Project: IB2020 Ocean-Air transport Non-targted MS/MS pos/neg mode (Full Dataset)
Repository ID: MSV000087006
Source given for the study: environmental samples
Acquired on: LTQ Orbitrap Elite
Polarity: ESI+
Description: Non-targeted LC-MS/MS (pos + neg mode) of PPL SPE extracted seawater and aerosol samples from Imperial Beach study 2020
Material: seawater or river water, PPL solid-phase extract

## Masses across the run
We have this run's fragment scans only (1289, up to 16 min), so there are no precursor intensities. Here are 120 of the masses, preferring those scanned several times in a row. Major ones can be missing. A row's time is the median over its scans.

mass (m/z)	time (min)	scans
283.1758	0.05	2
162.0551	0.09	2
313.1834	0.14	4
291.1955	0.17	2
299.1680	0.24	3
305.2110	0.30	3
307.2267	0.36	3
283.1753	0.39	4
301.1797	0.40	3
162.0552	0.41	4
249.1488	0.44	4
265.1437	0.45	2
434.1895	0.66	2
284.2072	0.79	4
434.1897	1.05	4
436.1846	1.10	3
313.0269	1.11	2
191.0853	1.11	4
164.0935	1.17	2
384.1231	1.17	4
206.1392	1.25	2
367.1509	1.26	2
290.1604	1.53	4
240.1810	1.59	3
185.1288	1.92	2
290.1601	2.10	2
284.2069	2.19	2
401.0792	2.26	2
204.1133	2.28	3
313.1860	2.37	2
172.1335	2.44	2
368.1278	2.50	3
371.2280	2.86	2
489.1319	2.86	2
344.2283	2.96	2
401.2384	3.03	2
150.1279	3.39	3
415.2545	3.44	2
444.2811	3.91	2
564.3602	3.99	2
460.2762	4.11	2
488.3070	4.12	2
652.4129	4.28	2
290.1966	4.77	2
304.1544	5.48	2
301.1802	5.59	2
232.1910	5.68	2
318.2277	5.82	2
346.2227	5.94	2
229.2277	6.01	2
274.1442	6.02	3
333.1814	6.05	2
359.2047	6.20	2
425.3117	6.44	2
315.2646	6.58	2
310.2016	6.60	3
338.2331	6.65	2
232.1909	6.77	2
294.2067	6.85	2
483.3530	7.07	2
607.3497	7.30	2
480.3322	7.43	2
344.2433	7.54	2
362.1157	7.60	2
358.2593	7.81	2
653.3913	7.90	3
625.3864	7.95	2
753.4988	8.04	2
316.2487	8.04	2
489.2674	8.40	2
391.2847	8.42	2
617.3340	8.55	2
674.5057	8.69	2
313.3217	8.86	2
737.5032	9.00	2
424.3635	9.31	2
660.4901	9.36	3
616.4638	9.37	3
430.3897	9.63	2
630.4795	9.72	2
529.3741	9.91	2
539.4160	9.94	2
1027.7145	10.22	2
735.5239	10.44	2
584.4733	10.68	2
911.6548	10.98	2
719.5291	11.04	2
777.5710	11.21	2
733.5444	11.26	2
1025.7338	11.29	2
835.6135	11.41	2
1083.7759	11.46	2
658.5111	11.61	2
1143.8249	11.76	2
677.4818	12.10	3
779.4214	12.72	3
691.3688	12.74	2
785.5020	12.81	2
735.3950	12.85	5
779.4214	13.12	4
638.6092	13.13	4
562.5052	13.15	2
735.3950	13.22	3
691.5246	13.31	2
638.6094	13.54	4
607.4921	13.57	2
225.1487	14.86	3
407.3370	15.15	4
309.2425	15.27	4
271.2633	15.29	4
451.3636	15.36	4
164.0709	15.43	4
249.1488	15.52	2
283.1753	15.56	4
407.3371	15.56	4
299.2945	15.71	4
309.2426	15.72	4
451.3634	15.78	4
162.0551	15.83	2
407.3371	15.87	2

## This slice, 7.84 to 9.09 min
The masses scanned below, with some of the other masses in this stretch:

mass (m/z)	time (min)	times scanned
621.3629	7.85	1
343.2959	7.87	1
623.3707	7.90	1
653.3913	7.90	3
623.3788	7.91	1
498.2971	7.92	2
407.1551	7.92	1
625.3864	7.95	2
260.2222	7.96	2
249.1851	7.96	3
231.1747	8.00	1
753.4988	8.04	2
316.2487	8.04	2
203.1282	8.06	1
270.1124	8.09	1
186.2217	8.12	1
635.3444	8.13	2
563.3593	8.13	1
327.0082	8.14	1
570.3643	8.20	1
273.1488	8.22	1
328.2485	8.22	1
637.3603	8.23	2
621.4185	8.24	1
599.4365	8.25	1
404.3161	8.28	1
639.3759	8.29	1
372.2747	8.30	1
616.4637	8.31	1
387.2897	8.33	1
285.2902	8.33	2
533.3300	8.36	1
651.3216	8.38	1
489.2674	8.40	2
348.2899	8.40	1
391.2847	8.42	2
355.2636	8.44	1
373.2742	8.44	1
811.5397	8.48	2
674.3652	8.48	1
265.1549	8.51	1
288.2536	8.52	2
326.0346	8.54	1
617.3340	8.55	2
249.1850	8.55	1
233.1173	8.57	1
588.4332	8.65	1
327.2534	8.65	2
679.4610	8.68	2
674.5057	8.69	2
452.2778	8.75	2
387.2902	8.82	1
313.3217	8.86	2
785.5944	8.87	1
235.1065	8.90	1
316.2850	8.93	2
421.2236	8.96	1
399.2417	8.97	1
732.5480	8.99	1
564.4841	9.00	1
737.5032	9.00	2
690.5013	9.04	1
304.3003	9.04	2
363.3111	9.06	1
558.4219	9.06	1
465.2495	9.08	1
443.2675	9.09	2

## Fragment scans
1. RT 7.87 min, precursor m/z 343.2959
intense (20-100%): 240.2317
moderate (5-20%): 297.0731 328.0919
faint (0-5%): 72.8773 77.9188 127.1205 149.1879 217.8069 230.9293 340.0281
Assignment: Ion formula C19H39N2O3+; adduct and structure open. Class: Carboxylic acids and derivatives.
Peaks:
  240.2317 C15H30NO+

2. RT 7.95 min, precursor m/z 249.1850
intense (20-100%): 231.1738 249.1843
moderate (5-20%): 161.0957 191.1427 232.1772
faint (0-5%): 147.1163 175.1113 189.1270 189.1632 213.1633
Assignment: Ion C16H25O2+, likely [M+H]+ of C16H24O2; structure open.
Peaks:
  161.0957 C11H13O+ (C5H12O lost)
  191.1427 C13H19O+ (C3H6O lost)
  231.1738 C16H23O+ (H2O lost)
  249.1843 C16H25O2+ (precursor)
Ranked candidates for C16H24O2 [M+H]+:
  CC1=C2CC3CC(CO)C(C)C2(CC1=O)C3(C)C (13%)
  CCCC1CCC2=C(CCC3(C)C2=CCC3O)O1 (8%)
  CC1(C)CCCC2(C)C1=CC(=O)C1(C)OCCC21 (4%)
  something else (75%)

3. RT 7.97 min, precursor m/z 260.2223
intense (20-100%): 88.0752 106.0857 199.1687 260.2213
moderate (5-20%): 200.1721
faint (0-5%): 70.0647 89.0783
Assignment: Ion C14H30NO3+, likely [M+H]+ of C14H29NO3; structure open. Class: Fatty Acyls.
Peaks:
  70.0647 C4H8N+
  88.0752 C4H10NO+
  106.0857 C4H12NO2+
  199.1687 C12H23O2+ (C2H7NO lost)
  260.2213 C14H30NO3+ (precursor)

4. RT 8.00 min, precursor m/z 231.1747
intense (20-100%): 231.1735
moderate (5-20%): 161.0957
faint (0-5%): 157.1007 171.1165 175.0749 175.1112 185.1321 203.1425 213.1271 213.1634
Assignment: Ion formula C16H23O+; adduct and structure open.
Peaks:
  157.1007 C12H13+ (C4H10O lost)
  161.0957 C11H13O+ (C5H10 lost)
  171.1165 C13H15+ (C3H8O lost)
  175.1112 C12H15O+ (C4H8 lost)
  185.1321 C14H17+ (C2H6O lost)
  203.1425 C14H19O+ (C2H4 lost)
  213.1634 C16H21+ (H2O lost)
  231.1735 C16H23O+ (precursor)

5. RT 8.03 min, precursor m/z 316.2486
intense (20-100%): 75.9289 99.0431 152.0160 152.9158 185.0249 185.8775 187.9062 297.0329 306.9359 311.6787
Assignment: Ion formula C17H34NO4+; adduct and structure open.

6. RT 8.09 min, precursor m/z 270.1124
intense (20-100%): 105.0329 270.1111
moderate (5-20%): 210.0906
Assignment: Ion formula C16H16NO3+; adduct and structure open.
Peaks:
  105.0329 C7H5O+
  210.0906 C14H12NO+ (C2H4O2 lost)
  270.1111 C16H16NO3+ (precursor)

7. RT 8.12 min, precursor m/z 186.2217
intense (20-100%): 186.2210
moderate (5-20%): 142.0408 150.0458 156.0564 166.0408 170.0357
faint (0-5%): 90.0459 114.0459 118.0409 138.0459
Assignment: Ion formula probably C12H28N+. A better scan would help confirm this.

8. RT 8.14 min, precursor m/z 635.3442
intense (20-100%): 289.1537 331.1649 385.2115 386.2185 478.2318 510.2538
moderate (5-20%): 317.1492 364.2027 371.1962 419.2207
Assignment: Ion C35H47N4O7+, likely [M+H]+ of C35H46N4O7; structure open. Class: Tetrapyrroles and derivatives. A better scan would help confirm this.
Peaks:
  289.1537 C16H21N2O3+
  317.1492 C17H21N2O4+
  331.1649 C18H23N2O4+
  364.2027 C24H28O3+•
  371.1962 C21H27N2O4+
  385.2115 C22H29N2O4+
  386.2185 C22H30N2O4+•
  419.2207 C27H31O4+
  478.2318 C27H32N3O5+

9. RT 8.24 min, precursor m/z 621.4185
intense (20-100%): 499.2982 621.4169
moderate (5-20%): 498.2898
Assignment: Ion formula C30H62NaO11+; adduct and structure open. This ion alone may not settle the call.

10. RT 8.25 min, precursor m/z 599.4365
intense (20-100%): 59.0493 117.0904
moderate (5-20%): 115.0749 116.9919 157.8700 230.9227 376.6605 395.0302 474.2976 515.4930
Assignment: [M+H]+ of C30H62O11, probably PPG (10), CC(O)COC(C)COC(C)COC(C)COC(C)COC(C)COC(C)COC(C)COC(C)COC(C)CO. Class: Organooxygen compounds.
Peaks:
  59.0493 C3H7O+
  115.0749 C6H11O2+
  117.0904 C6H13O2+
Ranked candidates for C30H62O11 [M+H]+:
  PPG (10), CC(O)COC(C)COC(C)COC(C)COC(C)COC(C)COC(C)COC(C)COC(C)COC(C)CO (77%)
  CC(O)COC(C)COC(C)COC(C)COC(C)COCC(C)OCC(C)OCC(C)OCC(C)OCC(C)O (19%)
  something else (4%)

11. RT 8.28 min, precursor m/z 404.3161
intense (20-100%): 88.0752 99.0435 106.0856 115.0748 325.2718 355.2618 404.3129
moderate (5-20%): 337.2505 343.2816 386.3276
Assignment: Ion formula probably C25H42NO3+.
Peaks:
  88.0752 C4H10NO+
  99.0435 C5H7O2+
  106.0856 C4H12NO2+
  115.0748 C6H11O2+
  325.2718 C20H37O3+ (C5H5N lost)
  337.2505 C24H33O+
  355.2618 C24H35O2+
  404.3129 C25H42NO3+ (precursor)
Ranked candidates:
  COC(=O)CCC(C)C1CCC2C3CCC4CC(N)CCC4(C)C3CC(=O)C12C as [M+H]+ (7%)
  COC(=O)CCC(C)C1CCC2C3=CCC4CC(=O)CCC4(C)C3CCC21C as [M+NH4]+ (4%)
  something else (89%)

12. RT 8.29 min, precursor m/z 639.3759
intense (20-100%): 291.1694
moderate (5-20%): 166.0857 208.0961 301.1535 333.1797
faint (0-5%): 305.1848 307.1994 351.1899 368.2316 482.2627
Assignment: Ion formula probably C35H51N4O7+. This ion alone may not settle the call.
Peaks:
  166.0857 C9H12NO2+
  208.0961 C11H14NO3+
  291.1694 C16H23N2O3+
  301.1535 C17H21N2O3+
  305.1848 C17H25N2O3+
  333.1797 C18H25N2O4+
  351.1899 C18H27N2O5+
  368.2316 C22H30N3O2+

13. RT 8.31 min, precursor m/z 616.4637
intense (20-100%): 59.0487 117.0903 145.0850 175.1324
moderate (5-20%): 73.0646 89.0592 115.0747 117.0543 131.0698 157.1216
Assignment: Elutes with scan 10, and the two masses fit one molecule, C30H62O11, as [M+H]+ there and [M+NH4]+ here. [M+NH4]+ of C30H62O11; best candidate, uncertain: PPG (10), CC(O)COC(C)COC(C)COC(C)COC(C)COC(C)COC(C)COC(C)COC(C)COC(C)CO. Class: Organooxygen compounds.
Peaks:
  59.0487 C3H7O+
  73.0646 C4H9O+
  89.0592 C4H9O2+
  115.0747 C6H11O2+
  117.0543 C5H9O3+
  117.0903 C6H13O2+
  131.0698 C6H11O3+
  145.0850 C7H13O3+
  157.1216 C9H17O2+
  175.1324 C9H19O3+
Ranked candidates for C30H62O11 [M+NH4]+:
  PPG (10), CC(O)COC(C)COC(C)COC(C)COC(C)COC(C)COC(C)COC(C)COC(C)COC(C)CO (51%)
  something else (49%)

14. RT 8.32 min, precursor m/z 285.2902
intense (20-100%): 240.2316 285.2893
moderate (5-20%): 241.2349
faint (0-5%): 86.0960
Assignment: Ion C17H37N2O+, likely [M+H]+ of C17H36N2O; structure open.
Peaks:
  240.2316 C15H30NO+ (C2H7N lost)
  285.2893 C17H37N2O+ (precursor)

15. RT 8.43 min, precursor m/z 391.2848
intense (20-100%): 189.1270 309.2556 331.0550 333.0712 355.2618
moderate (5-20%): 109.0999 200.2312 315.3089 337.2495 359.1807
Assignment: Ion formula C24H39O4+; adduct and structure open.

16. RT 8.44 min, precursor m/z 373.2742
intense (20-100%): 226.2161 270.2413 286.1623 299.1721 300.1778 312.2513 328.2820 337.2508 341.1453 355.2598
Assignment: Ion C24H37O3+, likely [M+H]+ of C24H36O3; structure open.

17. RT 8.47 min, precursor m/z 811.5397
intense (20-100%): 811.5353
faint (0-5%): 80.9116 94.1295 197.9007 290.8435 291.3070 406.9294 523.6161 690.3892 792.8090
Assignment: Ion formula probably C39H80NaO15+. This ion alone may not settle the call.

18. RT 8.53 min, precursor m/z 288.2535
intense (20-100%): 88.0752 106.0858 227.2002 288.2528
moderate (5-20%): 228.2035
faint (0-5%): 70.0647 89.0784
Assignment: Tentatively Lauryl diethanolamide, CCCCCCCCCCCC(=O)N(CCO)CCO or a related isomer (C16H33NO3, [M+H]+). Class: Fatty Acyls.
Peaks:
  70.0647 C4H8N+
  88.0752 C4H10NO+
  106.0858 C4H12NO2+
  227.2002 C14H27O2+ (C2H7NO lost)
  288.2528 C16H34NO3+ (precursor)

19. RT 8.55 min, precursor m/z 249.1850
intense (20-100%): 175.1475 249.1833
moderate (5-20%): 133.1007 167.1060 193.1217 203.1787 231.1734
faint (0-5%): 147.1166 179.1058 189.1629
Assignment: Ion formula C16H25O2+; adduct and structure open.
Peaks:
  133.1007 C10H13+
  147.1166 C11H15+
  167.1060 C10H15O2+ (C6H10 lost)
  175.1475 C13H19+ (C3H6O2 lost)
  179.1058 C11H15O2+ (C5H10 lost)
  189.1629 C14H21+ (C2H4O2 lost)
  193.1217 C12H17O2+ (C4H8 lost)
  203.1787 C15H23+ (CH2O2 lost)
  231.1734 C16H23O+ (H2O lost)
  249.1833 C16H25O2+ (precursor)

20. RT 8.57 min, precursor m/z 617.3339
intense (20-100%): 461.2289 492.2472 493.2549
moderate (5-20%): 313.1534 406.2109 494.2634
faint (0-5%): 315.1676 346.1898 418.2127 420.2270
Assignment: Ion C35H45N4O6+, likely [M+H]+ of C35H44N4O6; structure open. Class: Tetrapyrroles and derivatives.
Peaks:
  313.1534 C18H21N2O3+
  346.1898 C22H24N3O+
  406.2109 C24H28N3O3+
  461.2289 C27H31N3O4+•
  492.2472 C28H34N3O5+
  493.2549 C28H35N3O5+•
  494.2634 C28H36N3O5+

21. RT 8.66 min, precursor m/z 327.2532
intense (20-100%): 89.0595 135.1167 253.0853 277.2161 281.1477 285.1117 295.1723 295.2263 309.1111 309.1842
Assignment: Ion formula probably C19H35O4+. A better scan would help confirm this.
Peaks:
  135.1167 C10H15+
  277.2161 C18H29O2+
  295.2263 C18H31O3+ (CH4O lost)
Ranked candidates for C19H34O4 [M+H]+:
  methyl 9,12-dioxooctadecanoate, CCCCCCC(=O)CCC(=O)CCCCCCCC(=O)OC (8%)
  methyl 8-(5-hexyl-3-oxooxolan-2-yl)octanoate, CCCCCCC1CC(=O)C(CCCCCCCC(=O)OC)O1 (3%)
  something else (89%)

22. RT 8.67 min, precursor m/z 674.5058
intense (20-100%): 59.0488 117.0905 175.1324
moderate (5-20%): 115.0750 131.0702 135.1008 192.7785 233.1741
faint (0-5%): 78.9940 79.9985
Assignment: [M+NH4]+ of C33H68O12, probably PPG (11), CC(O)COC(C)COC(C)COC(C)COC(C)COC(C)COC(C)COC(C)COC(C)COC(C)COC(C)CO. Class: Organooxygen compounds.
Peaks:
  59.0488 C3H7O+
  115.0750 C6H11O2+
  117.0905 C6H13O2+
  131.0702 C6H11O3+
  135.1008 C6H15O3+
  175.1324 C9H19O3+
  233.1741 C12H25O4+
Ranked candidates for C33H68O12 [M+NH4]+:
  PPG (11), CC(O)COC(C)COC(C)COC(C)COC(C)COC(C)COC(C)COC(C)COC(C)COC(C)COC(C)CO (87%)
  something else (13%)

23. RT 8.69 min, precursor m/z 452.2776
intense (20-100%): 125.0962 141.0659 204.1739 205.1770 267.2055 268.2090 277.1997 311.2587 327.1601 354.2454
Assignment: [M+H]+ of LPE 16:1, C21H42NO7P (rule-based lipid annotation). Double-bond position and branching are not determined.
Peaks:
  125.0962 C8H13O+
  204.1739 C14H22N+

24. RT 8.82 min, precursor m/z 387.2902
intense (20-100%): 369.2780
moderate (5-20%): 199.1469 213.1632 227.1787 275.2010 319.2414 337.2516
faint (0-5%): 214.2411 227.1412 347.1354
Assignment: Likely Cholic Acid, Methyl Ester, COC(=O)CCC(C)C1CCC2C3C(O)CC4CC(O)CCC4(C)C3CC(O)C12C or a close isomer (C25H42O5, [M+H-2H2O]+). Class: Steroids and steroid derivatives.
Peaks:
  199.1469 C15H19+
  213.1632 C16H21+
  227.1412 C16H19O+
  227.1787 C17H23+
  319.2414 C24H31+
  337.2516 C24H33O+
  369.2780 C25H37O2+ (H2O lost)
Ranked candidates for C25H42O5 [M+H-2H2O]+:
  Cholic Acid, Methyl Ester, COC(=O)CCC(C)C1CCC2C3C(O)CC4CC(O)CCC4(C)C3CC(O)C12C (46%)
  Homocholic acid, CC(CCCC(=O)O)C1CCC2C3C(O)CC4CC(O)CCC4(C)C3CC(O)C12C (5%)
  something else (49%)

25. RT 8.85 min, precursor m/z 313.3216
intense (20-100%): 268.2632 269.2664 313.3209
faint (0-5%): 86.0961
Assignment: Likely N-[3-(dimethylamino)propyl]tetradecanamide, CCCCCCCCCCCCCC(=O)NCCCN(C)C or a close isomer (C19H40N2O, [M+H]+). Class: Fatty Acyls.
Peaks:
  268.2632 C17H34NO+ (C2H7N lost)
  313.3209 C19H41N2O+ (precursor)

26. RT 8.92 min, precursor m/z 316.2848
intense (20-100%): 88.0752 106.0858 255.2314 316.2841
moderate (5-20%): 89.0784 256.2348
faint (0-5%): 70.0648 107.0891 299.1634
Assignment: Likely N,N-bis(2-hydroxyethyl)tetradecanamide, CCCCCCCCCCCCCC(=O)N(CCO)CCO or a close isomer (C18H37NO3, [M+H]+). Class: Fatty Acyls.
Peaks:
  70.0648 C4H8N+
  88.0752 C4H10NO+
  106.0858 C4H12NO2+
  255.2314 C16H31O2+ (C2H7NO lost)
  316.2841 C18H38NO3+ (precursor)

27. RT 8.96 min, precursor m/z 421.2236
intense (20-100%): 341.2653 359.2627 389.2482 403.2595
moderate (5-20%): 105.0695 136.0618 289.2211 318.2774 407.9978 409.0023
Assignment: Ion formula C18H38NaO7S+; adduct and structure open. A better scan would help confirm this.

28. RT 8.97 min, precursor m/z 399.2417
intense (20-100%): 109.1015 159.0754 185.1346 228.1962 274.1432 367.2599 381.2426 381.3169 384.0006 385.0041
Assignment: Ion formula probably C18H39O7S+. This ion alone may not settle the call.

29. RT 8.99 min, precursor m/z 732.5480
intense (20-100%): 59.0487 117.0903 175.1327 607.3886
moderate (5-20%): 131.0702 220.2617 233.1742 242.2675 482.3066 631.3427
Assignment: [M+NH4]+ of C36H74O13, probably PPG (12), CC(O)COC(C)COC(C)COC(C)COC(C)COC(C)COC(C)COC(C)COC(C)COC(C)COC(C)COC(C)CO. Class: Organooxygen compounds.
Peaks:
  59.0487 C3H7O+
  117.0903 C6H13O2+
  131.0702 C6H11O3+
  175.1327 C9H19O3+
  233.1742 C12H25O4+
Ranked candidates for C36H74O13 [M+NH4]+:
  PPG (12), CC(O)COC(C)COC(C)COC(C)COC(C)COC(C)COC(C)COC(C)COC(C)COC(C)COC(C)COC(C)CO (83%)
  something else (17%)

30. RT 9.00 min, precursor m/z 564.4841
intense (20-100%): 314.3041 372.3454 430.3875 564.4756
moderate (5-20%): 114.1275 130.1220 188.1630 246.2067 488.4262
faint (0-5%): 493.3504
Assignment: Formula candidates: C31H66NO7+ 0.70. Under C31H66NO7+: assigned ions: 430.3875 C25H52NO4+, 372.3454 C22H46NO3+, 314.3041 C19H40NO2+, 188.1630 C10H22NO2+.

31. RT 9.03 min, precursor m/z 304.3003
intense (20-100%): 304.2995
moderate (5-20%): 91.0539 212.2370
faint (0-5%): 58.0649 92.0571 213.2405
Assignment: [M]+ of C21H38N: Benzododecinium, CCCCCCCCCCCC[N+](C)(C)Cc1ccccc1, or an isomer much like it. Class: Benzene and substituted derivatives.
Peaks:
  58.0649 C3H8N+
  91.0539 C7H7+
  212.2370 C14H30N+ (C7H8 lost)
  304.2995 C21H38N+ (precursor)

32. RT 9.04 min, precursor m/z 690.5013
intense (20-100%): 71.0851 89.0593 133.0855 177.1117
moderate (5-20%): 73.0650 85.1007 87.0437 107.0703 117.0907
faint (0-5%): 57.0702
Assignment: [M+NH4]+ of C33H68O13; best candidate, uncertain: CCCCCCCCCOCCOCCOCCOCCOCCOCCOCCOCCOCCOCCOCCOCCO. Class: Organooxygen compounds.
Peaks:
  57.0702 C4H9+
  71.0851 C5H11+
  73.0650 C4H9O+
  85.1007 C6H13+
  87.0437 C4H7O2+
  89.0593 C4H9O2+
  107.0703 C4H11O3+
  117.0907 C6H13O2+
  133.0855 C6H13O3+
  177.1117 C8H17O4+
Ranked candidates for C33H68O13 [M+NH4]+:
  CCCCCCCCCOCCOCCOCCOCCOCCOCCOCCOCCOCCOCCOCCOCCO (52%)
  something else (48%)

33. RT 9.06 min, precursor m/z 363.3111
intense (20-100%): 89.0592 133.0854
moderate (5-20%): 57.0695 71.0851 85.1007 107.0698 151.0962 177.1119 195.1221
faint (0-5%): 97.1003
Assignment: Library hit: 3,6,9,12-Tetraoxatetracosan-1-ol; C20H42O5; [M+H]+; CCCCCCCCCCCCOCCOCCOCCOCCO. The spectrum does not place double bonds or branches.
Peaks:
  57.0695 C4H9+
  71.0851 C5H11+
  85.1007 C6H13+
  97.1003 C7H13+
  107.0698 C4H11O3+
  151.0962 C6H15O4+
  195.1221 C8H19O5+

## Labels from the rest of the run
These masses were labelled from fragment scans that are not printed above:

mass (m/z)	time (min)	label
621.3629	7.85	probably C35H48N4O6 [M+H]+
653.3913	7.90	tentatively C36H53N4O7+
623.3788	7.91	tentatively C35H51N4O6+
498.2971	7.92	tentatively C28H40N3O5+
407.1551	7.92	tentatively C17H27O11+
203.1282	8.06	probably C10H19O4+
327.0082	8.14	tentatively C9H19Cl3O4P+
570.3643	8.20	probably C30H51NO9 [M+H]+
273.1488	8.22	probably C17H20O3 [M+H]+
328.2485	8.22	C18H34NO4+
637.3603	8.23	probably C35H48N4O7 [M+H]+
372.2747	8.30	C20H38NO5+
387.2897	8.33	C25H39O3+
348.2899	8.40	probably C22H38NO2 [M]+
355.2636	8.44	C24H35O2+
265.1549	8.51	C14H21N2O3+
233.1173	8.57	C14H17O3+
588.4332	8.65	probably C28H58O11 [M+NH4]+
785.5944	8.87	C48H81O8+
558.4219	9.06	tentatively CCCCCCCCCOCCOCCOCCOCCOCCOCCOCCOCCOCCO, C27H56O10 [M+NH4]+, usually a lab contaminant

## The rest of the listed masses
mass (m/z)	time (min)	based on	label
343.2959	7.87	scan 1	C19H39N2O3+
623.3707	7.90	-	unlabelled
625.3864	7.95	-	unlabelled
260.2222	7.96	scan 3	probably C14H29NO3 [M+H]+
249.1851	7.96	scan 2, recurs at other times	probably C16H24O2 [M+H]+ (perhaps background, or a peak's tail)
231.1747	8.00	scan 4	C16H23O+
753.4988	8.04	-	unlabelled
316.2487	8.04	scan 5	probably C17H34NO4+
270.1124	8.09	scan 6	C16H16NO3+
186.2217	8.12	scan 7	tentatively C12H28N+
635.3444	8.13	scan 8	probably C35H46N4O7 [M+H]+
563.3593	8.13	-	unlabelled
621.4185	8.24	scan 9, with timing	probably [M+Na]+ of the molecule that gives 599.4365 (likely PPG (10)), usually a lab contaminant
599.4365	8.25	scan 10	likely PPG (10), C30H62O11 [M+H]+, usually a lab contaminant
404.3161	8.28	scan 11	tentatively C25H42NO3+
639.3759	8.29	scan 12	tentatively C35H51N4O7+
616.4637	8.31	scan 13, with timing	probably [M+NH4]+ of the molecule that gives 599.4365 (likely PPG (10)), usually a lab contaminant
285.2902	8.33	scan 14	probably C17H36N2O [M+H]+
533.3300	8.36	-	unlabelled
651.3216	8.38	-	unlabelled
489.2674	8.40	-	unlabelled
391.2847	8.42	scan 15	probably C24H39O4+
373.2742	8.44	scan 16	probably C24H36O3 [M+H]+
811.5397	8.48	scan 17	tentatively C39H80NaO15+
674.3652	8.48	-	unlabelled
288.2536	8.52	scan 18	tentatively Lauryl diethanolamide or an isomer, C16H33NO3 [M+H]+, usually a lab contaminant
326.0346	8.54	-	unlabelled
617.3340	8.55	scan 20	probably C35H44N4O6 [M+H]+
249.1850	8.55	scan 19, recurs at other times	C16H25O2+ (perhaps background, or a peak's tail)
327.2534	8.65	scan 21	tentatively C19H35O4+
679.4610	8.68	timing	probably [M+Na]+ of the molecule that gives 674.5057 (likely PPG (11)), usually a lab contaminant
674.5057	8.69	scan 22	likely PPG (11), C33H68O12 [M+NH4]+, usually a lab contaminant
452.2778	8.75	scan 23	LPE 16:1, C21H42NO7P [M+H]+
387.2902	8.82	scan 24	likely Cholic Acid, Methyl Ester or an isomer, C25H42O5 [M+H-2H2O]+
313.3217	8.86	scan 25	likely N-[3-(dimethylamino)propyl]tetradecanamide or an isomer, C19H40N2O [M+H]+, usually a lab contaminant
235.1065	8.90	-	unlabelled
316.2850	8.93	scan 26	likely N,N-bis(2-hydroxyethyl)tetradecanamide or an isomer, C18H37NO3 [M+H]+, usually a lab contaminant
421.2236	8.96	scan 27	probably C18H38NaO7S+
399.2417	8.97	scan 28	tentatively C18H39O7S+
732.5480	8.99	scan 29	likely PPG (12), C36H74O13 [M+NH4]+, usually a lab contaminant
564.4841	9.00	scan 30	unlabelled
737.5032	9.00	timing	probably [M+Na]+ of the molecule that gives 732.5480 (likely PPG (12)), usually a lab contaminant
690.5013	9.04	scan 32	tentatively CCCCCCCCCOCCOCCOCCOCCOCCOCCOCCOCCOCCOCCOCCOCCO, C33H68O13 [M+NH4]+, usually a lab contaminant
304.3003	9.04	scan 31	Benzododecinium or an isomer, C21H38N [M]+, usually a lab contaminant
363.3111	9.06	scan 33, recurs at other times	putatively 3,6,9,12-Tetraoxatetracosan-1-ol or an isomer, C20H42O5 [M+H]+, usually a lab contaminant (perhaps background, or a peak's tail)
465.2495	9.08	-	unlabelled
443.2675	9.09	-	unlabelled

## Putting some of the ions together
- At 8.25 min, 3 masses probably come from one molecule, likely PPG (10) (C30H62O11), usually a lab contaminant: 599.4365 [M+H]+, 621.4185 [M+Na]+ and 616.4637 [M+NH4]+.
- At 8.69 min, 2 masses probably come from one molecule, likely PPG (11) (C33H68O12), usually a lab contaminant: 674.5057 [M+NH4]+ and 679.4610 [M+Na]+.
- At 8.99 min, 2 masses probably come from one molecule, likely PPG (12) (C36H74O13), usually a lab contaminant: 732.5480 [M+NH4]+ and 737.5032 [M+Na]+.